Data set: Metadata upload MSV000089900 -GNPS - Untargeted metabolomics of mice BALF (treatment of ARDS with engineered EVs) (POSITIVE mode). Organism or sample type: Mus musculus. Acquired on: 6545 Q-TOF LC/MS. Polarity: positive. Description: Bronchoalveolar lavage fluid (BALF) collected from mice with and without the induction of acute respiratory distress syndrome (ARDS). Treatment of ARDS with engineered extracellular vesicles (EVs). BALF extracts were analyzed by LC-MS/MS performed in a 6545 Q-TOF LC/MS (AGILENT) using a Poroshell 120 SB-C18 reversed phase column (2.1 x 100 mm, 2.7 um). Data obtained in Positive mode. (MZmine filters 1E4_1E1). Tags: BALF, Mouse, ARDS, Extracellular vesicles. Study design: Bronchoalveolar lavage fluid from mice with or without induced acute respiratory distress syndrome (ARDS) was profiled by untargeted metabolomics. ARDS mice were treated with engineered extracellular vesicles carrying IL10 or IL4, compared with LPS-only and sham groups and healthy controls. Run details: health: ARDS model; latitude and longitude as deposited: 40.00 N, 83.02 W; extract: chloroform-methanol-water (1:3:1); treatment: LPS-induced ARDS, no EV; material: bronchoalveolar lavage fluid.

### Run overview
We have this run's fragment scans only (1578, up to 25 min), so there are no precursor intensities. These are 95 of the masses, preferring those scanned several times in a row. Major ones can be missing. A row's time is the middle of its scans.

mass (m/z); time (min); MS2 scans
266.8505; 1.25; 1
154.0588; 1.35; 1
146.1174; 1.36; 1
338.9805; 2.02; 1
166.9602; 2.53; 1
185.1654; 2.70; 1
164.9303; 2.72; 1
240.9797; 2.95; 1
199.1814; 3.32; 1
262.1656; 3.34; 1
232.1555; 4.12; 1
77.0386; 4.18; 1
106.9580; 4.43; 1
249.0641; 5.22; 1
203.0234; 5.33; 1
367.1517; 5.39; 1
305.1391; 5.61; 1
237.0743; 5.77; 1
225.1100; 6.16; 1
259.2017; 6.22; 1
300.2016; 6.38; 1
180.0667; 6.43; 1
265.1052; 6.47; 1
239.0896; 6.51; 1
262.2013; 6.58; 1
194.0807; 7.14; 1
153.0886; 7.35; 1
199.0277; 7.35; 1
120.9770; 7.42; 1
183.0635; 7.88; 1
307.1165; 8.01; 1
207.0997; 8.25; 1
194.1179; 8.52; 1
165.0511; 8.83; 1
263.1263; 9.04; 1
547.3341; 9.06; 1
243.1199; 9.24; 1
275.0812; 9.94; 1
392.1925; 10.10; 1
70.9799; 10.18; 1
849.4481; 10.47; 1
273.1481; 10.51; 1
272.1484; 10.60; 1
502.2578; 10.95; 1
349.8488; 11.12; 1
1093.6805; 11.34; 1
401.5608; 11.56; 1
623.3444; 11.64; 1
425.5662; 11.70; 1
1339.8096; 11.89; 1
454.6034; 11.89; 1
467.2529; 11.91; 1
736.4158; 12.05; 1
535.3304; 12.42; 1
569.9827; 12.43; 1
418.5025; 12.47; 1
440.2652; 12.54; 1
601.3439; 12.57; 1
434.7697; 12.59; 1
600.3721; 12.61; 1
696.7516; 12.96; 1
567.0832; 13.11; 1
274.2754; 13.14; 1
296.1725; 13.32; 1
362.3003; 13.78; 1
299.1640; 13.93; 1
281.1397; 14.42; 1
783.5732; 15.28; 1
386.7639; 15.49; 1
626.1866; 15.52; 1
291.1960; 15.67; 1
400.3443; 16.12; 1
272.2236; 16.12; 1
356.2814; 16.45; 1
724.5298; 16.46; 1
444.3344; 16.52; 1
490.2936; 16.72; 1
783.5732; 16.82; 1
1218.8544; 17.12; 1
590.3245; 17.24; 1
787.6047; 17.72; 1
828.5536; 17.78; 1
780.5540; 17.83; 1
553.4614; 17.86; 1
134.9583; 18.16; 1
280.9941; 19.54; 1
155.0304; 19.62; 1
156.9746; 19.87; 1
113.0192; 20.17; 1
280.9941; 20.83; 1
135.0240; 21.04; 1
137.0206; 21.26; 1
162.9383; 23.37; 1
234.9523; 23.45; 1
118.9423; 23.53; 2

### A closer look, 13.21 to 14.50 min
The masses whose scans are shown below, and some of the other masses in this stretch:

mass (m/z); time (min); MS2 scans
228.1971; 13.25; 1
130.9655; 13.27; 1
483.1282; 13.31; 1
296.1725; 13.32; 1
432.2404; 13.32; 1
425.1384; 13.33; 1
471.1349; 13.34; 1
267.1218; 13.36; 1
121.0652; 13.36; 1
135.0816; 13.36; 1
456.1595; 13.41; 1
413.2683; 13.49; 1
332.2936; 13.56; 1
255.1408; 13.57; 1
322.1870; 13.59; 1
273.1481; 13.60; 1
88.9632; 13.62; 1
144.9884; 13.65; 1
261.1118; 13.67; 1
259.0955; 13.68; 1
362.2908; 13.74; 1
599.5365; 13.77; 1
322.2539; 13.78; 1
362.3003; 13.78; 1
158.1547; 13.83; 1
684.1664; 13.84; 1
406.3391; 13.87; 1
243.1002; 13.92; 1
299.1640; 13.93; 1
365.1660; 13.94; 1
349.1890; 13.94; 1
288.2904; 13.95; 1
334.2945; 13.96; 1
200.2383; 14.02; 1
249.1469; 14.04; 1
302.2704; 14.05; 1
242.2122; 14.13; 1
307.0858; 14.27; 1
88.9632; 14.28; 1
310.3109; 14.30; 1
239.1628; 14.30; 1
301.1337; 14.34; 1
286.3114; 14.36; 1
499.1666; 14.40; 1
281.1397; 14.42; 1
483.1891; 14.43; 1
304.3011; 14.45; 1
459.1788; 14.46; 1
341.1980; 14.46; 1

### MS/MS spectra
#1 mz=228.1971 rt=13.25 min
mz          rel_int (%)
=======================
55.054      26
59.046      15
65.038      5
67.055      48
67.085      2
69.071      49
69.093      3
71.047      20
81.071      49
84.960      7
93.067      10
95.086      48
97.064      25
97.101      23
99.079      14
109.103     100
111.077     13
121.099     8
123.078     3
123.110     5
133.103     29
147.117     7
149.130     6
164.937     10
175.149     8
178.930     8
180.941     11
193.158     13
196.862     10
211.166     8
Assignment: Composition C13H26NO2+; not identified further.
Peak formulas, by exact mass:
  55.054 C4H7+ (loss of C9H19NO2)
  65.038 C5H5+
  67.055 C5H7+ (loss of C8H19NO2)
  69.071 C5H9+ (loss of C8H17NO2)
  71.047 C4H7O+ (loss of C9H19NO)
  81.071 C6H9+ (loss of C7H17NO2)
  95.086 C7H11+ (loss of C6H15NO2)
  97.064 C6H9O+ (loss of C7H17NO)
  97.101 C7H13+ (loss of C6H13NO2)
  109.103 C8H13+ (loss of C5H13NO2)
  133.103 C10H13+
  147.117 C11H15+
  175.149 C13H19+ (loss of 2 H2O + NH3)
  193.158 C13H21O+ (loss of H2O + NH3)

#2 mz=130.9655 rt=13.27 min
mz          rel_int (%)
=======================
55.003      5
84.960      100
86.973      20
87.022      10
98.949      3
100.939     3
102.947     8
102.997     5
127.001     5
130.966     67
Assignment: Likely inorganic or metal-containing ion. A better scan would help confirm this.

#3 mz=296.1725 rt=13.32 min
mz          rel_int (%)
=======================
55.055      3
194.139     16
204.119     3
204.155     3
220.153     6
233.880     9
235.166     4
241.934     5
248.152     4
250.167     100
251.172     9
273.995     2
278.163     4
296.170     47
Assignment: Losses from the precursor: CH2O2 to 250.167. Candidate ion formulas, none certain: C12H26NO7+, score 0.69. Top candidate: [M+H]+ of C12H25NO7. If C12H26NO7+: assigned ions: 278.163 C12H24NO6+, 250.167 C11H24NO5+, 220.153 C10H22NO4+, 194.139 C8H20NO4+.

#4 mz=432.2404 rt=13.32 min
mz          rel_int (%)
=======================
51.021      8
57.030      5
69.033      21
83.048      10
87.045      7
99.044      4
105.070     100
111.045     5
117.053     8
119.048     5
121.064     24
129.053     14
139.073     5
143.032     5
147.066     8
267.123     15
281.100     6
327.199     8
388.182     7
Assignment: Tentative composition C24H34NO6+. A better scan would help confirm this.
Peak formulas, by exact mass:
  51.021 C4H3+
  69.033 C4H5O+
  83.048 C5H7O+
  87.045 C4H7O2+
  105.070 C8H9+
  111.045 C6H7O2+
  117.053 C5H9O3+
  119.048 C8H7O+
  121.064 C8H9O+
  147.066 C6H11O4+
  267.123 C14H19O5+ (loss of C10H15NO)
  281.100 C14H17O6+ (loss of C10H17N)
  327.199 C21H27O3+ (loss of C3H7NO3)

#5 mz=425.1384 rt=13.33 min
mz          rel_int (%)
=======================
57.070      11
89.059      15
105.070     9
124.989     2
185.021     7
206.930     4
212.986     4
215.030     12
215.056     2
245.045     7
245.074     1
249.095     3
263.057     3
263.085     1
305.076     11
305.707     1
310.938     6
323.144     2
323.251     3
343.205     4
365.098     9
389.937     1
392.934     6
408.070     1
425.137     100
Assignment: Likely formula C22H26O6 ([M+K]+, ion C22H26KO6+). Another ion of the same compound would help confirm this.
Peak formulas, by exact mass:
  57.070 C4H9+
  105.070 C8H9+
  185.021 C6H10KO4+
  215.030 C7H12KO5+
  215.056 C9H11O6+
  245.074 C16H14K+ (loss of C6H12O6)
  263.057 C13H11O6+ (loss of C9H15K)
  323.144 C19H24KO2+ (loss of C3H2O4)
  425.137 C22H26KO6+ precursor

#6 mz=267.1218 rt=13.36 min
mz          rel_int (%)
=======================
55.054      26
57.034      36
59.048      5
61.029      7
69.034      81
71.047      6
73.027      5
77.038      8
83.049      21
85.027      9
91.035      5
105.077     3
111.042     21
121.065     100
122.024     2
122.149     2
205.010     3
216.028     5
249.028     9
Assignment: Composition C14H19O5+; not identified further.
Candidates for C14H20O6 [M+H-H2O]+, with the chance of each:
  Cc1ccc(C2OC(CO)C(O)C(C(O)CO)O2)cc1, p=0.06
  Cc1ccc(C2OCC(O)C(C(O)C(O)CO)O2)cc1, p=0.06
  not listed, p=0.88
Peak formulas, by exact mass:
  55.054 C4H7+
  57.034 C3H5O+
  59.048 C3H7O+
  61.029 C2H5O2+
  69.034 C4H5O+ (loss of C10H14O4)
  73.027 C3H5O2+ (loss of C11H14O3)
  77.038 C6H5+ (loss of C8H14O5)
  83.049 C5H7O+ (loss of C9H12O4)
  85.027 C4H5O2+ (loss of C10H14O3)
  121.065 C8H9O+ (loss of C6H10O4)

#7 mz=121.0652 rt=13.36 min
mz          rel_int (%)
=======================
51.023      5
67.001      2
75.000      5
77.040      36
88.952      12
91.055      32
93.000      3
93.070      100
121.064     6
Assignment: Composition C8H9O+; not identified further. Class: Benzene and substituted derivatives.
Peak formulas, by exact mass:
  51.023 C4H3+ (loss of C4H6O)
  77.040 C6H5+ (loss of C2H4O)
  91.055 C7H7+ (loss of CH2O)
  93.070 C7H9+ (loss of CO)
  121.064 C8H9O+ precursor

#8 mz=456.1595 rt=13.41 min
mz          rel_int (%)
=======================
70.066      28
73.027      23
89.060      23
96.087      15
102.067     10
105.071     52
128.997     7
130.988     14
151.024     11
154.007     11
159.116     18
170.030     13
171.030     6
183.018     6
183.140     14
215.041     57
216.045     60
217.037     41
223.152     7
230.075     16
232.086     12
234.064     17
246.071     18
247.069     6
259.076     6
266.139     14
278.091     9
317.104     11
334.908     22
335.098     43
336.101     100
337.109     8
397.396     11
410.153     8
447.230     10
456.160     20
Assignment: Candidate ion formulas, none certain: C19H26N3O10+, score 0.14.

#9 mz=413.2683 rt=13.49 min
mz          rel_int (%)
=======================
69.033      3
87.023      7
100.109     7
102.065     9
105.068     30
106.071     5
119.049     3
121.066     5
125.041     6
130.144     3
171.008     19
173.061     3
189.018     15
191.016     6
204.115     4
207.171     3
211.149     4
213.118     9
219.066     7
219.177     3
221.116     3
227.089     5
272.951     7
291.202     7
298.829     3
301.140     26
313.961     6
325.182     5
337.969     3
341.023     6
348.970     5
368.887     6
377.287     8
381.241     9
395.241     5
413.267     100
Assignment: Tentative composition C24H38NaO4+.

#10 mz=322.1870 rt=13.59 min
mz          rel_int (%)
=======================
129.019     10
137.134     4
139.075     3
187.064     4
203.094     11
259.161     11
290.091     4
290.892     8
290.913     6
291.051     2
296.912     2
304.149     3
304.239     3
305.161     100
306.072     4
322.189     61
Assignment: Losses from the precursor: NH3 to 305.161. Candidate ion formulas, none certain: C14H28NO7+, score 0.61; C18H28NO2S+, score 0.26. Top candidate: [M+NH4]+ of C14H24O7. If C14H28NO7+: fragments: 305.161 C14H25O7+, 137.134 C10H17+, 129.019 C5H5O4+.

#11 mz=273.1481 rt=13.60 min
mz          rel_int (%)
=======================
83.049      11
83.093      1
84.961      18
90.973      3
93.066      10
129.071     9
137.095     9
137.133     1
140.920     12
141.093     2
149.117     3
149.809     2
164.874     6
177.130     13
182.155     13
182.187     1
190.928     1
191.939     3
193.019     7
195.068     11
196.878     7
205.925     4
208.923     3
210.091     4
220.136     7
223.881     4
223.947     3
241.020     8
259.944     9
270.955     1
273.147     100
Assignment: Tentative composition C15H22NaO3+. Another ion of the same compound would help confirm this.

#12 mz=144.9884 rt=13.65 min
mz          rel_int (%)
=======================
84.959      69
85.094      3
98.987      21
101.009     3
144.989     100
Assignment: Likely inorganic or metal-containing ion.

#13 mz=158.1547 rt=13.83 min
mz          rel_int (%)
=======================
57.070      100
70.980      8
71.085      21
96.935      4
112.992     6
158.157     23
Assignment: Composition C9H20NO+; not identified further.
Peak formulas, by exact mass:
  57.070 C4H9+ (loss of C5H11NO)
  71.085 C5H11+ (loss of C4H9NO)

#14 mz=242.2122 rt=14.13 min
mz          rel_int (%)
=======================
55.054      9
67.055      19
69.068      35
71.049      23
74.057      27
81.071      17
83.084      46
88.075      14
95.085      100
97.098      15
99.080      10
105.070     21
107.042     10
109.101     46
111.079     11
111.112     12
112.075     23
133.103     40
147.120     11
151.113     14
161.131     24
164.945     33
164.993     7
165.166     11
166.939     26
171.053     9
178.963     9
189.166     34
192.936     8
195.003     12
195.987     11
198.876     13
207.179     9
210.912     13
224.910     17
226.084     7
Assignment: Composition C14H28NO2+; not identified further.
Peak formulas, by exact mass:
  55.054 C4H7+ (loss of C10H21NO2)
  67.055 C5H7+ (loss of C9H21NO2)
  71.049 C4H7O+ (loss of C10H21NO)
  81.071 C6H9+ (loss of C8H19NO2)
  83.084 C6H11+ (loss of C8H17NO2)
  95.085 C7H11+ (loss of C7H17NO2)
  99.080 C6H11O+ (loss of C8H17NO)
  105.070 C8H9+
  109.101 C8H13+ (loss of C6H15NO2)
  111.079 C7H11O+ (loss of C7H17NO)
  133.103 C10H13+
  161.131 C12H17+
  165.166 C12H21+ (loss of C2H7NO2)
  189.166 C14H21+ (loss of 2 H2O + NH3)

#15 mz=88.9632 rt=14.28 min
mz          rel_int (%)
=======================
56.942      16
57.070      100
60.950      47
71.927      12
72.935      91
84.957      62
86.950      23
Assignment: Likely inorganic or metal-containing ion. A better scan would help confirm this.

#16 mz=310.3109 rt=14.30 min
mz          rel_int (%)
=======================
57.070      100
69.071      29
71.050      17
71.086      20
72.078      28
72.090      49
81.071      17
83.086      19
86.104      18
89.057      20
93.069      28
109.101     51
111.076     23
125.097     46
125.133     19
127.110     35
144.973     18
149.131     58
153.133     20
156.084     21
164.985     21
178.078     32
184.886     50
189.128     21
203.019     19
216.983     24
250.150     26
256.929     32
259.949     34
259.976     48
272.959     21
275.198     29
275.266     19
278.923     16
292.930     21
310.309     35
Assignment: Tentative composition C20H40NO+. Much of the strong signal is not assigned to this ion.

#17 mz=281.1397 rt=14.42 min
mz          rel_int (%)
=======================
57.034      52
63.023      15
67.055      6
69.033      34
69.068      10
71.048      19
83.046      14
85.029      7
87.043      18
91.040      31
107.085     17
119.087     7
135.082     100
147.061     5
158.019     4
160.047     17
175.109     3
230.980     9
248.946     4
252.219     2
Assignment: Composition C15H21O5+; not identified further.
Candidates for C15H22O6 [M+H-H2O]+, with the chance of each:
  Cc1ccc(C2OC(CO)C(O)C(C(O)CO)O2)cc1C, p=0.27
  Cc1ccc(C2OCC(O)C(C(O)C(O)CO)O2)cc1C, p=0.09
  Cc1ccc(C2OCC(O)C(C(O)C(O)CO)O2)c(C)c1, p=0.07
  not listed, p=0.57
Peak formulas, by exact mass:
  57.034 C3H5O+
  63.023 C5H3+
  67.055 C5H7+
  69.033 C4H5O+
  69.068 C5H9+
  71.048 C4H7O+
  85.029 C4H5O2+ (loss of C11H16O3)
  87.043 C4H7O2+ (loss of C11H14O3)
  91.040 C3H7O3+ (loss of C12H14O2)
  107.085 C8H11+ (loss of C7H10O5)
  119.087 C9H11+ (loss of C6H10O5)
  135.082 C9H11O+ (loss of C6H10O4)

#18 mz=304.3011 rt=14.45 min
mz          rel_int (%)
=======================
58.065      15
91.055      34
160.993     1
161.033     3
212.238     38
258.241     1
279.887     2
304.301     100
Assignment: [M]+ of C21H38N: Benzododecinium, CCCCCCCCCCCC[N+](C)(C)Cc1ccccc1, or an isomer much like it. Class: Benzene and substituted derivatives.
Peak formulas, by exact mass:
  58.065 C3H8N+
  91.055 C7H7+
  212.238 C14H30N+ (loss of C7H8)
  304.301 C21H38N+ precursor

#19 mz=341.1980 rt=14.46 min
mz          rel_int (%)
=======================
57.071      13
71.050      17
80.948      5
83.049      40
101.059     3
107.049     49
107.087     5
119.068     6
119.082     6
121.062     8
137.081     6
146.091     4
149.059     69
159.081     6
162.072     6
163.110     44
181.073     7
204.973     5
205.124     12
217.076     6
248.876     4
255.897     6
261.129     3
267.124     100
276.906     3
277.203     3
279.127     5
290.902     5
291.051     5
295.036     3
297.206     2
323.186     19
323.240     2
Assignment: Likely formula C18H28O6 ([M+H]+, ion C18H29O6+). Class: Benzene and substituted derivatives.
Candidates for C18H28O6 [M+H]+, with the chance of each:
  CC(C)(C)c1cc(CCC(=O)OCC(CO)(CO)CO)ccc1O (in silico), p=0.21
  not listed, p=0.79
Peak formulas, by exact mass:
  57.071 C4H9+
  71.050 C4H7O+
  83.049 C5H7O+
  107.049 C7H7O+
  107.087 C8H11+
  137.081 C5H13O4+
  149.059 C9H9O2+ (loss of C9H20O4)
  159.081 C11H11O+
  205.124 C13H17O2+ (loss of C5H12O4)
  267.124 C14H19O5+ (loss of C4H10O)
  323.186 C18H27O5+ (loss of H2O)

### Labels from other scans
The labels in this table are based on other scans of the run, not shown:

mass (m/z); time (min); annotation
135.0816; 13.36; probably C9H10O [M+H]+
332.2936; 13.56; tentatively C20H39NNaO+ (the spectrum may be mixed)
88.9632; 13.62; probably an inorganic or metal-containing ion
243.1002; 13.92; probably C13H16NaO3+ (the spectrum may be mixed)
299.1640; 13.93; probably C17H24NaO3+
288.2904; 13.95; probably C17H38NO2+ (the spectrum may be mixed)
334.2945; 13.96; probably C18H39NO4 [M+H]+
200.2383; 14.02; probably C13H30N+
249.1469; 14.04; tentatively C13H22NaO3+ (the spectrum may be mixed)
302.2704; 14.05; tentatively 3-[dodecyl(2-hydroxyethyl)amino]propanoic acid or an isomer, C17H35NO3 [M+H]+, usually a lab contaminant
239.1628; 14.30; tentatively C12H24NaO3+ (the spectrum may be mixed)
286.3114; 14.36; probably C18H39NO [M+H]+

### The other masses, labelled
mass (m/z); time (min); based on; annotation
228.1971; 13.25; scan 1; C13H26NO2+
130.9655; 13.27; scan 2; probably an inorganic or metal-containing ion
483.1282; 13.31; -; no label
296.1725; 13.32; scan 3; no label
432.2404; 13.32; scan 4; tentatively C24H34NO6+
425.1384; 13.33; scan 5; probably C22H26O6 [M+K]+
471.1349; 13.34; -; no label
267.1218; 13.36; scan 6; C14H19O5+
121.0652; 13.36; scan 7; C8H9O+
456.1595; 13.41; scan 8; no label
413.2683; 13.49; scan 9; tentatively C24H38NaO4+
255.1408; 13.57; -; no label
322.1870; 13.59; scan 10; no label
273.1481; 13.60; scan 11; tentatively C15H22NaO3+
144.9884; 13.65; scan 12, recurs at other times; probably an inorganic or metal-containing ion (perhaps background, or a peak's tail)
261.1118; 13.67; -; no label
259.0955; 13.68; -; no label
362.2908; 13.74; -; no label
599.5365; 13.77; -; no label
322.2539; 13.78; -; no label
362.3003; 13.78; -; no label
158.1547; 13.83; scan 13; C9H20NO+
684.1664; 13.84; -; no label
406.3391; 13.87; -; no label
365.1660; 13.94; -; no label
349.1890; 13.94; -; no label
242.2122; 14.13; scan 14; C14H28NO2+
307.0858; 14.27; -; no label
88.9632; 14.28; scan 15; probably an inorganic or metal-containing ion
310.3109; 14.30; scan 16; tentatively C20H40NO+ (the spectrum may be mixed)
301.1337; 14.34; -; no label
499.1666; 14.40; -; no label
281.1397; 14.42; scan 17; C15H21O5+
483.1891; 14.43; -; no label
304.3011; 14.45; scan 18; Benzododecinium or an isomer, C21H38N [M]+, usually a lab contaminant
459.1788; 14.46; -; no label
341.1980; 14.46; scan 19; probably C18H28O6 [M+H]+